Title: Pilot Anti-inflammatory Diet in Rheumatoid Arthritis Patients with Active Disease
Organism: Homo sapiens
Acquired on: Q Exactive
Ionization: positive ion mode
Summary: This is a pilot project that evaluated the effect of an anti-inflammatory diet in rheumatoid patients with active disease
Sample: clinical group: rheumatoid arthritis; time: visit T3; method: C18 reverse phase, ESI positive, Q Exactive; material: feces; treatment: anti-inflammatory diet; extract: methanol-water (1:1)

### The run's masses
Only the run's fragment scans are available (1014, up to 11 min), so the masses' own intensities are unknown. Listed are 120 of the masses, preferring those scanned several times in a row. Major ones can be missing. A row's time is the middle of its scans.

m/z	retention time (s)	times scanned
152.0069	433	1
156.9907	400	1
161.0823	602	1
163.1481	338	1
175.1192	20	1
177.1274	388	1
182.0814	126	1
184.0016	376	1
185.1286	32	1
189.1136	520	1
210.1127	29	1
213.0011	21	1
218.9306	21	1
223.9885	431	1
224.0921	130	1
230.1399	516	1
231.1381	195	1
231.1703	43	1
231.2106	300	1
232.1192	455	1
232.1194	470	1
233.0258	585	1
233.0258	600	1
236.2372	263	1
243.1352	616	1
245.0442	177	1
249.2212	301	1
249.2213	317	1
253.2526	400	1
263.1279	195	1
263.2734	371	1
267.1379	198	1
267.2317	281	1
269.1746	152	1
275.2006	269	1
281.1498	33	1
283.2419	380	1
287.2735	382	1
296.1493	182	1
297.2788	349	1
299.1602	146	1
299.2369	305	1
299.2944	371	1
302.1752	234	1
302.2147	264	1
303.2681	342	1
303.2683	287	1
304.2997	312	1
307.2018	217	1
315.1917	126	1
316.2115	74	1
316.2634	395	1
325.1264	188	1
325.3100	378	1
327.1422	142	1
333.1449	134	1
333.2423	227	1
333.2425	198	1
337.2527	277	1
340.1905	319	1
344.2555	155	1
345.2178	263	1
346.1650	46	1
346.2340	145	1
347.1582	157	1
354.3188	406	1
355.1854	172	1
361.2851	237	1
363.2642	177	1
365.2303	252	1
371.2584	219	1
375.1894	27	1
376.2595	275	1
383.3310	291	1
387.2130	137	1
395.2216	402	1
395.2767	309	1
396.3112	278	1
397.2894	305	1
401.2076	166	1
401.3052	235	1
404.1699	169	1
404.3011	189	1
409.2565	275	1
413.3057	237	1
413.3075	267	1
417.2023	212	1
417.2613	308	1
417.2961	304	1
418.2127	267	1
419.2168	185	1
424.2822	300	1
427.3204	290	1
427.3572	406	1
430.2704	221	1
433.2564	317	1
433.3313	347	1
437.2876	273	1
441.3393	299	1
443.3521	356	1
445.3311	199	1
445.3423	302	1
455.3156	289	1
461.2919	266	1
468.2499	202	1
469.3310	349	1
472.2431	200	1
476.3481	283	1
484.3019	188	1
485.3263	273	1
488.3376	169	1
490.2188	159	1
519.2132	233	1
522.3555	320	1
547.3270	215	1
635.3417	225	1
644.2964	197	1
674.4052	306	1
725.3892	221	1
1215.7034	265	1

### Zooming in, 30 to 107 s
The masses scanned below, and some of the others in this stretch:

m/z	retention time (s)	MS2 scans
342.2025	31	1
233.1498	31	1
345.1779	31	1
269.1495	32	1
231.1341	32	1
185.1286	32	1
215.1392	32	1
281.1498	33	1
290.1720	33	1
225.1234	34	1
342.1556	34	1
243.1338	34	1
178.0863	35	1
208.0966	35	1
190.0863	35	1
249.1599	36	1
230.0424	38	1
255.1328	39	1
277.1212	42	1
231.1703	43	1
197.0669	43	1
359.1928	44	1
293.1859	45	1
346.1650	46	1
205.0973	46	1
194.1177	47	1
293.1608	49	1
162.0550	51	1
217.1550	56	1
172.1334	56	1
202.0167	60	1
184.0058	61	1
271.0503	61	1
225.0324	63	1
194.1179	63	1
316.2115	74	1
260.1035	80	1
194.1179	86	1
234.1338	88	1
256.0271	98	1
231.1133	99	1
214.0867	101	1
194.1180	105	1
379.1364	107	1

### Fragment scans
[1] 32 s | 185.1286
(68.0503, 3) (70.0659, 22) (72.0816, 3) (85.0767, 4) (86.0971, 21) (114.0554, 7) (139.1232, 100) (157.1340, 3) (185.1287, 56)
Ion formula C9H17N2O2+; adduct and structure open. Estimated probability 0.99. Likely class: Carboxylic acids and derivatives. Possibly formed in the source.
Fragment ions: 70.0659: C4H8N+ | 86.0971: C5H12N+ (loss of C4H5NO2) | 114.0554: C5H8NO2+ (loss of C4H9N) | 139.1232: C8H15N2+ (loss of CH2O2) | 185.1287: C9H17N2O2+ precursor

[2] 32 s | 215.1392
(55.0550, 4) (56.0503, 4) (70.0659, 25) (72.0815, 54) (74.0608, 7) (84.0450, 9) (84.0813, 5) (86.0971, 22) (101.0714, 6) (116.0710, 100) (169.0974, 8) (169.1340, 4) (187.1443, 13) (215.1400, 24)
Tentative: Valylproline (C10H18N2O3, [M+H]+), CC(C)C(N)C(=O)N1CCCC1C(=O)O, or a close isomer. Compound class: Carboxylic acids and derivatives.
Fragment ions: 55.0550: C4H7+ | 70.0659: C4H8N+ | 72.0815: C4H10N+ | 74.0608: C3H8NO+ | 84.0450: C4H6NO+ | 84.0813: C5H10N+ | 86.0971: C5H12N+ | 116.0710: C5H10NO2+ (loss of C5H9NO) | 215.1400: C10H19N2O3+ precursor

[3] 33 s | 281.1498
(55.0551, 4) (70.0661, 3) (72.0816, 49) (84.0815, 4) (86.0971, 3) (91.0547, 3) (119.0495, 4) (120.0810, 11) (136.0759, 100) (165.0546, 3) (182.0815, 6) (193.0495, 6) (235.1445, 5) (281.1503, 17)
[M+H]+ of C14H20N2O4; a weak lead is Val-Tyr, CC(C)C(N)C(=O)NC(Cc1ccc(O)cc1)C(=O)O or something close to it. Estimated probability 0.68. Likely class: Carboxylic acids and derivatives.
Possible structures for C14H20N2O4 [M+H]+ (probability): 0.22 Val-Tyr, CC(C)C(N)C(=O)NC(Cc1ccc(O)cc1)C(=O)O | 0.05 Tyrosyl-Valine, CC(C)C(NC(=O)C(N)Cc1ccc(O)cc1)C(=O)O | 0.73 none of these
Fragment ions: 72.0816: C4H10N+ | 84.0815: C5H10N+ | 119.0495: C8H7O+ | 120.0810: C8H10N+ | 136.0759: C8H10NO+ | 182.0815: C9H12NO3+ (loss of C5H9NO) | 193.0495: C10H9O4+ (loss of C4H12N2) | 235.1445: C13H19N2O2+ (loss of CH2O2) | 281.1503: C14H21N2O4+ precursor

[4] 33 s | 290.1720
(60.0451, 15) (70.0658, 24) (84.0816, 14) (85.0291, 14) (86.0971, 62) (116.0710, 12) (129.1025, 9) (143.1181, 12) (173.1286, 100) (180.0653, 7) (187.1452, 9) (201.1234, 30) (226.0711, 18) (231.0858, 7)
Ion C12H24N3O5+, likely [M+H]+ of C12H23N3O5; structure open. Estimated probability 0.95.
Possible structures for C12H23N3O5 [M+H]+ (probability): 0.16 Leu-Ser-Ala, CC(C)CC(N)C(=O)NC(CO)C(=O)NC(C)C(=O)O | 0.05 Ile-Ser-Ala, CCC(C)C(N)C(=O)NC(CO)C(=O)NC(C)C(=O)O | 0.79 none of these
Fragment ions: 60.0451: C2H6NO+ | 70.0658: C4H8N+ | 84.0816: C5H10N+ | 85.0291: C4H5O2+ | 86.0971: C5H12N+ | 116.0710: C5H10NO2+ | 129.1025: C6H13N2O+ | 143.1181: C7H15N2O+ | 173.1286: C8H17N2O2+ | 180.0653: C9H10NO3+ | 187.1452: C9H19N2O2+ | 201.1234: C9H17N2O3+ (loss of C3H7NO2)

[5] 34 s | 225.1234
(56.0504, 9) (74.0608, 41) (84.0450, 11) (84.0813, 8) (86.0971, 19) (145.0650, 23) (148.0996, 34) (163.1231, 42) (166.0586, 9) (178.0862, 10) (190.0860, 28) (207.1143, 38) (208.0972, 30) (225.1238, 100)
Ion formula C11H17N2O3+; adduct and structure open. Estimated probability 0.99.
Fragment ions: 56.0504: C3H6N+ | 74.0608: C3H8NO+ | 84.0450: C4H6NO+ | 84.0813: C5H10N+ | 86.0971: C5H12N+ | 145.0650: C10H9O+ | 148.0996: C9H12N2+• | 163.1231: C10H15N2+ (loss of CH2O3) | 178.0862: C10H12NO2+ (loss of CH5NO) | 190.0860: C11H12NO2+ (loss of H2O + NH3) | 207.1143: C11H15N2O2+ (loss of H2O) | 208.0972: C11H14NO3+ (loss of NH3) | 225.1238: C11H17N2O3+ precursor

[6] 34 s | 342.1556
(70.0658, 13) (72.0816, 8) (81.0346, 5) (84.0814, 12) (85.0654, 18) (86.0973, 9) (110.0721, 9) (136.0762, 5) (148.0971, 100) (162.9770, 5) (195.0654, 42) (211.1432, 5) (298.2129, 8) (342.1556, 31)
Best ion formula, uncertain: C17H20N5O3+. The call may need more than this one scan. Estimated probability 0.53.
Fragment ions: 70.0658: C4H8N+ | 72.0816: C4H10N+ | 81.0346: C5H5O+ | 84.0814: C5H10N+ | 85.0654: C5H9O+ | 86.0973: C5H12N+ | 110.0721: C5H8N3+ | 136.0762: C8H10NO+ | 148.0971: C6H14NO3+ | 342.1556: C17H20N5O3+ precursor

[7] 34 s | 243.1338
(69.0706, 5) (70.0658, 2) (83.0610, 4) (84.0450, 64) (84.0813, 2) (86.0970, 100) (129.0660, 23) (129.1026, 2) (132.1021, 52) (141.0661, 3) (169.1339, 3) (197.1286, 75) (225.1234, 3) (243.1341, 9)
Ion C11H19N2O4+, likely [M+H]+ of C11H18N2O4; structure open. Estimated probability 0.83. Likely class: Carboxylic acids and derivatives.
Possible structures for C11H18N2O4 [M+H]+ (probability): 0.07 3-(5-butan-2-yl-3,6-dioxopiperazin-2-yl)propanoic acid, CCC(C)C1NC(=O)C(CCC(=O)O)NC1=O | 0.06 PyroglutamylIsoleucine, CCC(C)C(NC(=O)C1CCC(=O)N1)C(=O)O | 0.05 Pyroglutamylleucine, CC(C)CC(NC(=O)C1CCC(=O)N1)C(=O)O | 0.82 none of these
Fragment ions: 69.0706: C5H9+ | 83.0610: C4H7N2+ | 84.0450: C4H6NO+ | 86.0970: C5H12N+ | 129.0660: C5H9N2O2+ | 132.1021: C6H14NO2+ | 197.1286: C10H17N2O2+ (loss of CH2O2) | 243.1341: C11H19N2O4+ precursor

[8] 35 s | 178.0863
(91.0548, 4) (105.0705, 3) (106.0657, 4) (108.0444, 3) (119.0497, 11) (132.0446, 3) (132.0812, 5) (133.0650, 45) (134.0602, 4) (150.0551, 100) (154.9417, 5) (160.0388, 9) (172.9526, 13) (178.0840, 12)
Ion formula C10H12NO2+; adduct and structure open. Estimated probability 0.99.
Fragment ions: 119.0497: C8H7O+ (loss of C2H5NO) | 132.0812: C9H10N+ (loss of CH2O2) | 133.0650: C9H9O+ (loss of CH3NO) | 150.0551: C8H8NO2+ (loss of C2H4)

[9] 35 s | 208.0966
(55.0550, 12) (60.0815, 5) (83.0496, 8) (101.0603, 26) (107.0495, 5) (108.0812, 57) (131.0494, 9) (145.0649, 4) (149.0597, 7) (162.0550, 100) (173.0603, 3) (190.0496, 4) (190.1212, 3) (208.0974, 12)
Ion formula C11H14NO3+; adduct and structure open. Estimated probability 0.99.
Fragment ions: 55.0550: C4H7+ | 60.0815: C3H10N+ | 83.0496: C5H7O+ | 101.0603: C5H9O2+ | 107.0495: C7H7O+ | 108.0812: C7H10N+ | 131.0494: C9H7O+ (loss of C2H7NO2) | 145.0649: C10H9O+ (loss of CH5NO2) | 149.0597: C9H9O2+ (loss of C2H5NO) | 162.0550: C9H8NO2+ (loss of C2H6O) | 208.0974: C11H14NO3+ precursor

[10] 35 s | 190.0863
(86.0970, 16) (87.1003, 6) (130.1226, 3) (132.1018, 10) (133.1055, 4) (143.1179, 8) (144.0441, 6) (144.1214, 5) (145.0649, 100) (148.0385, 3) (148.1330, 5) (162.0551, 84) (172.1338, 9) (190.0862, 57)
Ion formula C11H12NO2+; adduct and structure open. Estimated probability 0.95.
Fragment ions: 144.0441: C9H6NO+ (loss of C2H6O) | 145.0649: C10H9O+ (loss of CH3NO) | 162.0551: C9H8NO2+ (loss of C2H4) | 190.0862: C11H12NO2+ precursor

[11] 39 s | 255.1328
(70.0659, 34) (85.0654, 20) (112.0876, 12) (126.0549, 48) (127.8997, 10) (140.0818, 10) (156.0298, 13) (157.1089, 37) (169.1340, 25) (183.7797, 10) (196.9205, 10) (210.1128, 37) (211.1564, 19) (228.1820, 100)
Mass differences fit CH3NO to 210.1128, C3H2O3 to 169.1340. Low-mass fragments fit 169.1340 C9H17N2O+, 156.0298 C6H6NO4+, 126.0549 C6H8NO2+, 112.0876 C5H10N3+, 85.0654 C5H9O+. No formula scored well. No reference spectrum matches.

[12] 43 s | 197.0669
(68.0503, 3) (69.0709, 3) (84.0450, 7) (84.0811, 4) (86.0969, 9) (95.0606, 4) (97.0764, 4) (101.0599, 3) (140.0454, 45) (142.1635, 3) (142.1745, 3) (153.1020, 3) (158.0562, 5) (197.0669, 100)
Ion formula C7H9N4O3+; adduct and structure open. Estimated probability 1.00.
Possible structures for C7H8N4O3 [M+H]+ (probability): 0.13 1,7-dimethyluric acid, Cn1c(=O)[nH]c2[nH]c(=O)n(C)c2c1=O | 0.87 none of these
Fragment ions: 68.0503: C4H6N+ | 69.0709: C5H9+ | 84.0450: C4H6NO+ | 95.0606: C5H7N2+ | 97.0764: C5H9N2+ (loss of C2N2O3) | 101.0599: C5H9O2+ (loss of C2N4O) | 140.0454: C5H6N3O2+ (loss of C2H3NO) | 158.0562: C5H8N3O3+ (loss of C2HN) | 197.0669: C7H9N4O3+ precursor

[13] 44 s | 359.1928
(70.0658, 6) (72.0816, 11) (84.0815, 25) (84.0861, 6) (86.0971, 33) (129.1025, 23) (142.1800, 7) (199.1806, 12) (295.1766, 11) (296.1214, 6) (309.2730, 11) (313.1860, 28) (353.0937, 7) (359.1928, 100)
Best ion formula, uncertain: C15H27N4O6+. A better scan would help confirm this. Estimated probability 0.70.
Fragment ions: 70.0658: C4H8N+ | 72.0816: C4H10N+ | 84.0815: C5H10N+ | 86.0971: C5H12N+ | 129.1025: C6H13N2O+ | 199.1806: C11H23N2O+ | 295.1766: C14H23N4O3+ (loss of CH2O2 + H2O) | 359.1928: C15H27N4O6+ precursor

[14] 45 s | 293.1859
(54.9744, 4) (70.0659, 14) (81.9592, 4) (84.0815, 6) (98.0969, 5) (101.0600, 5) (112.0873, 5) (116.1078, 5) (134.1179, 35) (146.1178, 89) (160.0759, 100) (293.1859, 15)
Ion C16H25N2O3+, likely [M+H]+ of C16H24N2O3; structure open. Estimated probability 0.96. Likely class: Indoles and derivatives.
Possible structures for C16H24N2O3 [M+H]+ (probability): 0.15 CC(O)CN(CCc1c[nH]c2ccc(O)cc12)CC(C)O (in silico) | 0.85 none of these
Fragment ions: 70.0659: C4H8N+ | 84.0815: C5H10N+ | 98.0969: C6H12N+ | 101.0600: C5H9O2+ | 116.1078: C6H14NO+ | 134.1179: C6H16NO2+ | 146.1178: C7H16NO2+ | 160.0759: C10H10NO+ | 293.1859: C16H25N2O3+ precursor

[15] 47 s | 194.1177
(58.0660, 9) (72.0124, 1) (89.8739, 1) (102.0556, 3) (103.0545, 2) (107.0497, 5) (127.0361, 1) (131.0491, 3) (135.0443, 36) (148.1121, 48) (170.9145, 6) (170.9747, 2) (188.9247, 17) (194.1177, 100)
Tentatively (4-carboxyphenyl)methyl-trimethylazanium, C[N+](C)(C)Cc1ccc(C(=O)O)cc1 (C11H16NO2, [M]+). Estimated probability 0.61.
Possible structures for C11H16NO2 [M]+ (probability): 0.61 (4-carboxyphenyl)methyl-trimethylazanium, C[N+](C)(C)Cc1ccc(C(=O)O)cc1 | 0.03 (3-carboxyphenyl)methyl-trimethylazanium, C[N+](C)(C)Cc1cccc(C(=O)O)c1 | 0.36 none of these
Fragment ions: 58.0660: C3H8N+ | 102.0556: C4H8NO2+ (loss of C7H8) | 107.0497: C7H7O+ (loss of C4H9NO) | 131.0491: C9H7O+ | 135.0443: C8H7O2+ (loss of C3H9N) | 148.1121: C10H14N+ (loss of CH2O2) | 194.1177: C11H16NO2+ precursor

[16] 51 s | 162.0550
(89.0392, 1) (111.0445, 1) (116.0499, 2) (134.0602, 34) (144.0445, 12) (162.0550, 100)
Ion C9H8NO2+, likely [M+H]+ of C9H7NO2; structure open. Estimated probability 0.93. Likely class: Quinolines and derivatives.
Possible structures for C9H7NO2 [M+H]+ (probability): 0.06 Quinoline-4,8-diol, Oc1ccnc2c(O)cccc12 | 0.05 quinoline-2,6-diol, Oc1ccc2nc(O)ccc2c1 | 0.04 1,5-isoquinolinediol, O=c1[nH]ccc2c(O)cccc12 | 0.04 4,6-Dihydroxyquinoline, O=c1cc[nH]c2ccc(O)cc12 | 0.81 none of these
Fragment ions: 116.0499: C8H6N+ (loss of CH2O2) | 134.0602: C8H8NO+ (loss of CO) | 144.0445: C9H6NO+ (loss of H2O) | 162.0550: C9H8NO2+ precursor

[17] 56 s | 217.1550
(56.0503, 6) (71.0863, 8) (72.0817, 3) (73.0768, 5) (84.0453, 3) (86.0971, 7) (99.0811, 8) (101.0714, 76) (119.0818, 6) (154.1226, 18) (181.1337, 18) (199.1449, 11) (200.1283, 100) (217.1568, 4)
Ion C10H21N2O3+, likely [M+H]+ of C10H20N2O3; structure open. Estimated probability 0.99. Likely class: Carboxylic acids and derivatives.
Possible structures for C10H20N2O3 [M+H]+ (probability): 0.22 CCCCCC(=O)NC(CCN)C(=O)O (in silico) | 0.78 none of these
Fragment ions: 56.0503: C3H6N+ | 71.0863: C5H11+ | 73.0768: C3H9N2+ | 86.0971: C5H12N+ | 99.0811: C6H11O+ | 101.0714: C4H9N2O+ | 119.0818: C4H11N2O2+ (loss of C6H10O) | 154.1226: C9H16NO+ (loss of CH5NO2) | 181.1337: C10H17N2O+ (loss of 2 H2O) | 199.1449: C10H19N2O2+ (loss of H2O) | 200.1283: C10H18NO3+ (loss of NH3) | 217.1568: C10H21N2O3+ precursor

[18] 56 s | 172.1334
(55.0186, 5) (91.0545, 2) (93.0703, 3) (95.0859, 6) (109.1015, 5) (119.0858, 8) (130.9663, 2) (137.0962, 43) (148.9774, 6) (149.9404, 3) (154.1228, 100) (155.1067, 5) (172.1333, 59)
gabapentin, C9H17NO2, [M+H]+, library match (level 2). SMILES NCC1(CC(=O)O)CCCCC1. Compound class: Carboxylic acids and derivatives.
Fragment ions: 55.0186: C3H3O+ | 91.0545: C7H7+ | 93.0703: C7H9+ | 95.0859: C7H11+ (loss of C2H7NO2) | 109.1015: C8H13+ (loss of CH5NO2) | 119.0858: C9H11+ (loss of 2 H2O + NH3) | 137.0962: C9H13O+ (loss of H2O + NH3) | 154.1228: C9H16NO+ (loss of H2O) | 155.1067: C9H15O2+ (loss of NH3) | 172.1333: C9H18NO2+ precursor

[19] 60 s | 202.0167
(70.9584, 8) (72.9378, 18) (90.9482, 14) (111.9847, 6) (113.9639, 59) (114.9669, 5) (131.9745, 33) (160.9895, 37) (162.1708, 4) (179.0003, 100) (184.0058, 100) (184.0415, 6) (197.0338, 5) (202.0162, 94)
Reads as iron adduct ion (FeC6H12NO3+). Estimated probability 0.88.

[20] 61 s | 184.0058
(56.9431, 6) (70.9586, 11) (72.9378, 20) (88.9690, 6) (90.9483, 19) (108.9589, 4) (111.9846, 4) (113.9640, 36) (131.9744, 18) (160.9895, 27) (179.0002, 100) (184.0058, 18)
Likely inorganic or metal-containing ion. Estimated probability 0.80.

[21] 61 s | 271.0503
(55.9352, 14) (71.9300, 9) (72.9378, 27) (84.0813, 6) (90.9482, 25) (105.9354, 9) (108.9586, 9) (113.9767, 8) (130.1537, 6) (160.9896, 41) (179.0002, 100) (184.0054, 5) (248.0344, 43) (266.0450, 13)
Reads as iron adduct ion (FeC10H17NO4+). Estimated probability 0.86.

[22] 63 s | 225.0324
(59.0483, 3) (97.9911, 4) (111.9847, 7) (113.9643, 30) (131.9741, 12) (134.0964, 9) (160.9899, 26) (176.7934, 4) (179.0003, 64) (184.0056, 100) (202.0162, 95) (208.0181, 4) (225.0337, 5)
Reads as iron adduct ion (FeC8H13N2O2+). Estimated probability 0.86.

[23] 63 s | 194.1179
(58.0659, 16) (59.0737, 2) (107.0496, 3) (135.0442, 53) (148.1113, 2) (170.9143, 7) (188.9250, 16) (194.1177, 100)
Tentatively (4-carboxyphenyl)methyl-trimethylazanium, C[N+](C)(C)Cc1ccc(C(=O)O)cc1 (C11H16NO2, [M]+). Estimated probability 0.68. Likely class: Benzene and substituted derivatives.
Possible structures for C11H16NO2 [M]+ (probability): 0.68 (4-carboxyphenyl)methyl-trimethylazanium, C[N+](C)(C)Cc1ccc(C(=O)O)cc1 | 0.03 (3-carboxyphenyl)methyl-trimethylazanium, C[N+](C)(C)Cc1cccc(C(=O)O)c1 | 0.29 none of these
Fragment ions: 58.0659: C3H8N+ | 107.0496: C7H7O+ (loss of C4H9NO) | 135.0442: C8H7O2+ (loss of C3H9N) | 194.1177: C11H16NO2+ precursor

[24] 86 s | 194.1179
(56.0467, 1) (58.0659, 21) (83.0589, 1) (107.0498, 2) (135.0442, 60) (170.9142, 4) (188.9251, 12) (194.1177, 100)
Tentatively (4-carboxyphenyl)methyl-trimethylazanium, C[N+](C)(C)Cc1ccc(C(=O)O)cc1 (C11H16NO2, [M]+). Estimated probability 0.68. Likely class: Benzene and substituted derivatives.
Possible structures for C11H16NO2 [M]+ (probability): 0.68 (4-carboxyphenyl)methyl-trimethylazanium, C[N+](C)(C)Cc1ccc(C(=O)O)cc1 | 0.03 (3-carboxyphenyl)methyl-trimethylazanium, C[N+](C)(C)Cc1cccc(C(=O)O)c1 | 0.29 none of these
Fragment ions: 58.0659: C3H8N+ | 135.0442: C8H7O2+ (loss of C3H9N) | 194.1177: C11H16NO2+ precursor

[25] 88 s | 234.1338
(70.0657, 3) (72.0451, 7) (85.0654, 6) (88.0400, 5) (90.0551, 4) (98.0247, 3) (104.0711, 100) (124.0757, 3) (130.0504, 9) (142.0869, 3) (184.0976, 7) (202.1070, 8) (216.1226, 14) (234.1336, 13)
Tentatively Methyl pantothenate, COC(=O)CCNC(=O)C(O)C(C)(C)CO (C10H19NO5, [M+H]+). Estimated probability 0.63. Likely class: Carboxylic acids and derivatives.
Possible structures for C10H19NO5 [M+H]+ (probability): 0.63 Methyl pantothenate, COC(=O)CCNC(=O)C(O)C(C)(C)CO | 0.37 none of these
Fragment ions: 72.0451: C3H6NO+ | 85.0654: C5H9O+ | 88.0400: C3H6NO2+ | 104.0711: C4H10NO2+ | 130.0504: C5H8NO3+ | 184.0976: C9H14NO3+ | 202.1070: C9H16NO4+ (loss of CH4O) | 234.1336: C10H20NO5+ precursor

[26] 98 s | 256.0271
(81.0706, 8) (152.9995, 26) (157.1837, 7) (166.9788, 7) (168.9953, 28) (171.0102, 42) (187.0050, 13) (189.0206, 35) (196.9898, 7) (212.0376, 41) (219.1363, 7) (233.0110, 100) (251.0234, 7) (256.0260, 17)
Reads as iron adduct ion (FeC9H14NO4+). Estimated probability 0.75.

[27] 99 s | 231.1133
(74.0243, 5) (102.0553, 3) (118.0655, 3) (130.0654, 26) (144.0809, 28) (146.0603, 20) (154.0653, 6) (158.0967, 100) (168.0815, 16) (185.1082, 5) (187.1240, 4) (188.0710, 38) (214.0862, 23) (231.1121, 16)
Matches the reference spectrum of Tetrahydroharman-3-carboxylic acid. Formula C13H14N2O2, ion [M+H]+, structure CC1NC(C(=O)O)Cc2c1[nH]c1ccccc21. Belongs to Harmala alkaloids.
Fragment ions: 74.0243: C2H4NO2+ | 102.0553: C4H8NO2+ | 118.0655: C8H8N+ | 130.0654: C9H8N+ indolylmethyl (quinolinium) | 144.0809: C10H10N+ (loss of C3H5NO2) | 146.0603: C9H8NO+ (loss of C4H7NO) | 154.0653: C11H8N+ (loss of C2H7NO2) | 158.0967: C11H12N+ (loss of C2H3NO2) | 168.0815: C12H10N+ (loss of CH5NO2) | 185.1082: C12H13N2+ (loss of CH2O2) | 187.1240: C12H15N2+ (loss of CO2) | 188.0710: C11H10NO2+ (loss of C2H5N) | 214.0862: C13H12NO2+ (loss of NH3) | 231.1121: C13H15N2O2+ precursor

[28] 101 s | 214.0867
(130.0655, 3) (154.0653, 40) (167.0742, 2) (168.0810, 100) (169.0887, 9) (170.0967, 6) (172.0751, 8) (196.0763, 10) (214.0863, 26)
Comes out with scan 27, and together they fit one molecule, C13H14N2O2, as [M+H]+ there and [M+H-NH3]+ here. So this ion is probably C13H12NO2+.
Fragment ions: 154.0653: C11H8N+ (loss of C2H4O2) | 168.0810: C12H10N+ (loss of CH2O2) | 170.0967: C12H12N+ (loss of CO2) | 196.0763: C13H10NO+ (loss of H2O) | 214.0863: C13H12NO2+ precursor

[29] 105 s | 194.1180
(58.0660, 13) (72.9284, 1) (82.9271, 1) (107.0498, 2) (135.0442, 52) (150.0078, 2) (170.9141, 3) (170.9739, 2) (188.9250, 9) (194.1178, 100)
Tentatively (4-carboxyphenyl)methyl-trimethylazanium, C[N+](C)(C)Cc1ccc(C(=O)O)cc1 (C11H16NO2, [M]+). Estimated probability 0.56.
Possible structures for C11H16NO2 [M]+ (probability): 0.56 (4-carboxyphenyl)methyl-trimethylazanium, C[N+](C)(C)Cc1ccc(C(=O)O)cc1 | 0.06 (3-carboxyphenyl)methyl-trimethylazanium, C[N+](C)(C)Cc1cccc(C(=O)O)c1 | 0.38 none of these
Fragment ions: 58.0660: C3H8N+ | 107.0498: C7H7O+ (loss of C4H9NO) | 135.0442: C8H7O2+ (loss of C3H9N) | 194.1178: C11H16NO2+ precursor

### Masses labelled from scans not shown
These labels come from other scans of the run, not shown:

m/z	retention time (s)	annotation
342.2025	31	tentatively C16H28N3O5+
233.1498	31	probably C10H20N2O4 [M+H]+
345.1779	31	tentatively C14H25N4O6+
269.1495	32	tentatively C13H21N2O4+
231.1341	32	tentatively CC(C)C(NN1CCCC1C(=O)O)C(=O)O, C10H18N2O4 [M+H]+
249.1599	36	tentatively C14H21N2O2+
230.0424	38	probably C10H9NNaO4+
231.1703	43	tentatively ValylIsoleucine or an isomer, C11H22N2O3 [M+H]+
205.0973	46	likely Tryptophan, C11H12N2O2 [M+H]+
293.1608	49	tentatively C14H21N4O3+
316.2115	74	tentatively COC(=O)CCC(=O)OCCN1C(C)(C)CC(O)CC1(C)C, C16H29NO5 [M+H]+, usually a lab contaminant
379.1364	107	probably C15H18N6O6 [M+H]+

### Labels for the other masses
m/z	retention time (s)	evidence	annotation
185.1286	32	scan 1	C9H17N2O2+
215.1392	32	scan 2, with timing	tentatively Valylproline or an isomer, C10H18N2O3 [M+H]+, though it may just be [M+H-H2O]+ of the molecule that gives 233.1498 (C10H20N2O4)
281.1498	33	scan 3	tentatively Val-Tyr or an isomer, C14H20N2O4 [M+H]+
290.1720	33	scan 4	probably C12H23N3O5 [M+H]+
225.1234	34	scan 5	C11H17N2O3+
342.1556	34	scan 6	tentatively C17H20N5O3+
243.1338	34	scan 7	probably C11H18N2O4 [M+H]+
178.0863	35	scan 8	C10H12NO2+
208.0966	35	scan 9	C11H14NO3+
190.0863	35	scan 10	C11H12NO2+
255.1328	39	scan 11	unassigned
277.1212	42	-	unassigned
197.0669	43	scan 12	C7H9N4O3+
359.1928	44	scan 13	tentatively C15H27N4O6+
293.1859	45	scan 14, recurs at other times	probably C16H24N2O3 [M+H]+ (perhaps background, or a peak's tail)
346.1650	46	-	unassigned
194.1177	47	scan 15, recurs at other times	tentatively (4-carboxyphenyl)methyl-trimethylazanium, C11H16NO2 [M]+, usually a lab contaminant (perhaps background, or a peak's tail)
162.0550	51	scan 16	probably C9H7NO2 [M+H]+
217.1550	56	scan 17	probably C10H20N2O3 [M+H]+
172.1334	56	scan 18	putatively gabapentin, C9H17NO2 [M+H]+
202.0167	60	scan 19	probably an iron adduct ion
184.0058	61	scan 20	probably an inorganic or metal-containing ion
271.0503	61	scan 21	probably an iron adduct ion
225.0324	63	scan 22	probably an iron adduct ion
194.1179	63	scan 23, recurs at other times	tentatively (4-carboxyphenyl)methyl-trimethylazanium, C11H16NO2 [M]+, usually a lab contaminant (perhaps background, or a peak's tail)
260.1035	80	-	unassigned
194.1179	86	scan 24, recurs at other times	tentatively (4-carboxyphenyl)methyl-trimethylazanium, C11H16NO2 [M]+, usually a lab contaminant (perhaps background, or a peak's tail)
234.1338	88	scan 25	tentatively Methyl pantothenate, C10H19NO5 [M+H]+
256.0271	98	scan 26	probably an iron adduct ion
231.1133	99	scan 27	putatively Tetrahydroharman-3-carboxylic acid, C13H14N2O2 [M+H]+
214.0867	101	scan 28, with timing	probably [M+H-NH3]+ of the molecule that gives 231.1133 (putatively Tetrahydroharman-3-carboxylic acid)
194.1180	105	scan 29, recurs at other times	tentatively (4-carboxyphenyl)methyl-trimethylazanium, C11H16NO2 [M]+, usually a lab contaminant (perhaps background, or a peak's tail)

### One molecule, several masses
- At 99 s, 2 masses probably come from one molecule, putatively Tetrahydroharman-3-carboxylic acid (C13H14N2O2): 231.1133 [M+H]+ and 214.0867 [M+H-NH3]+.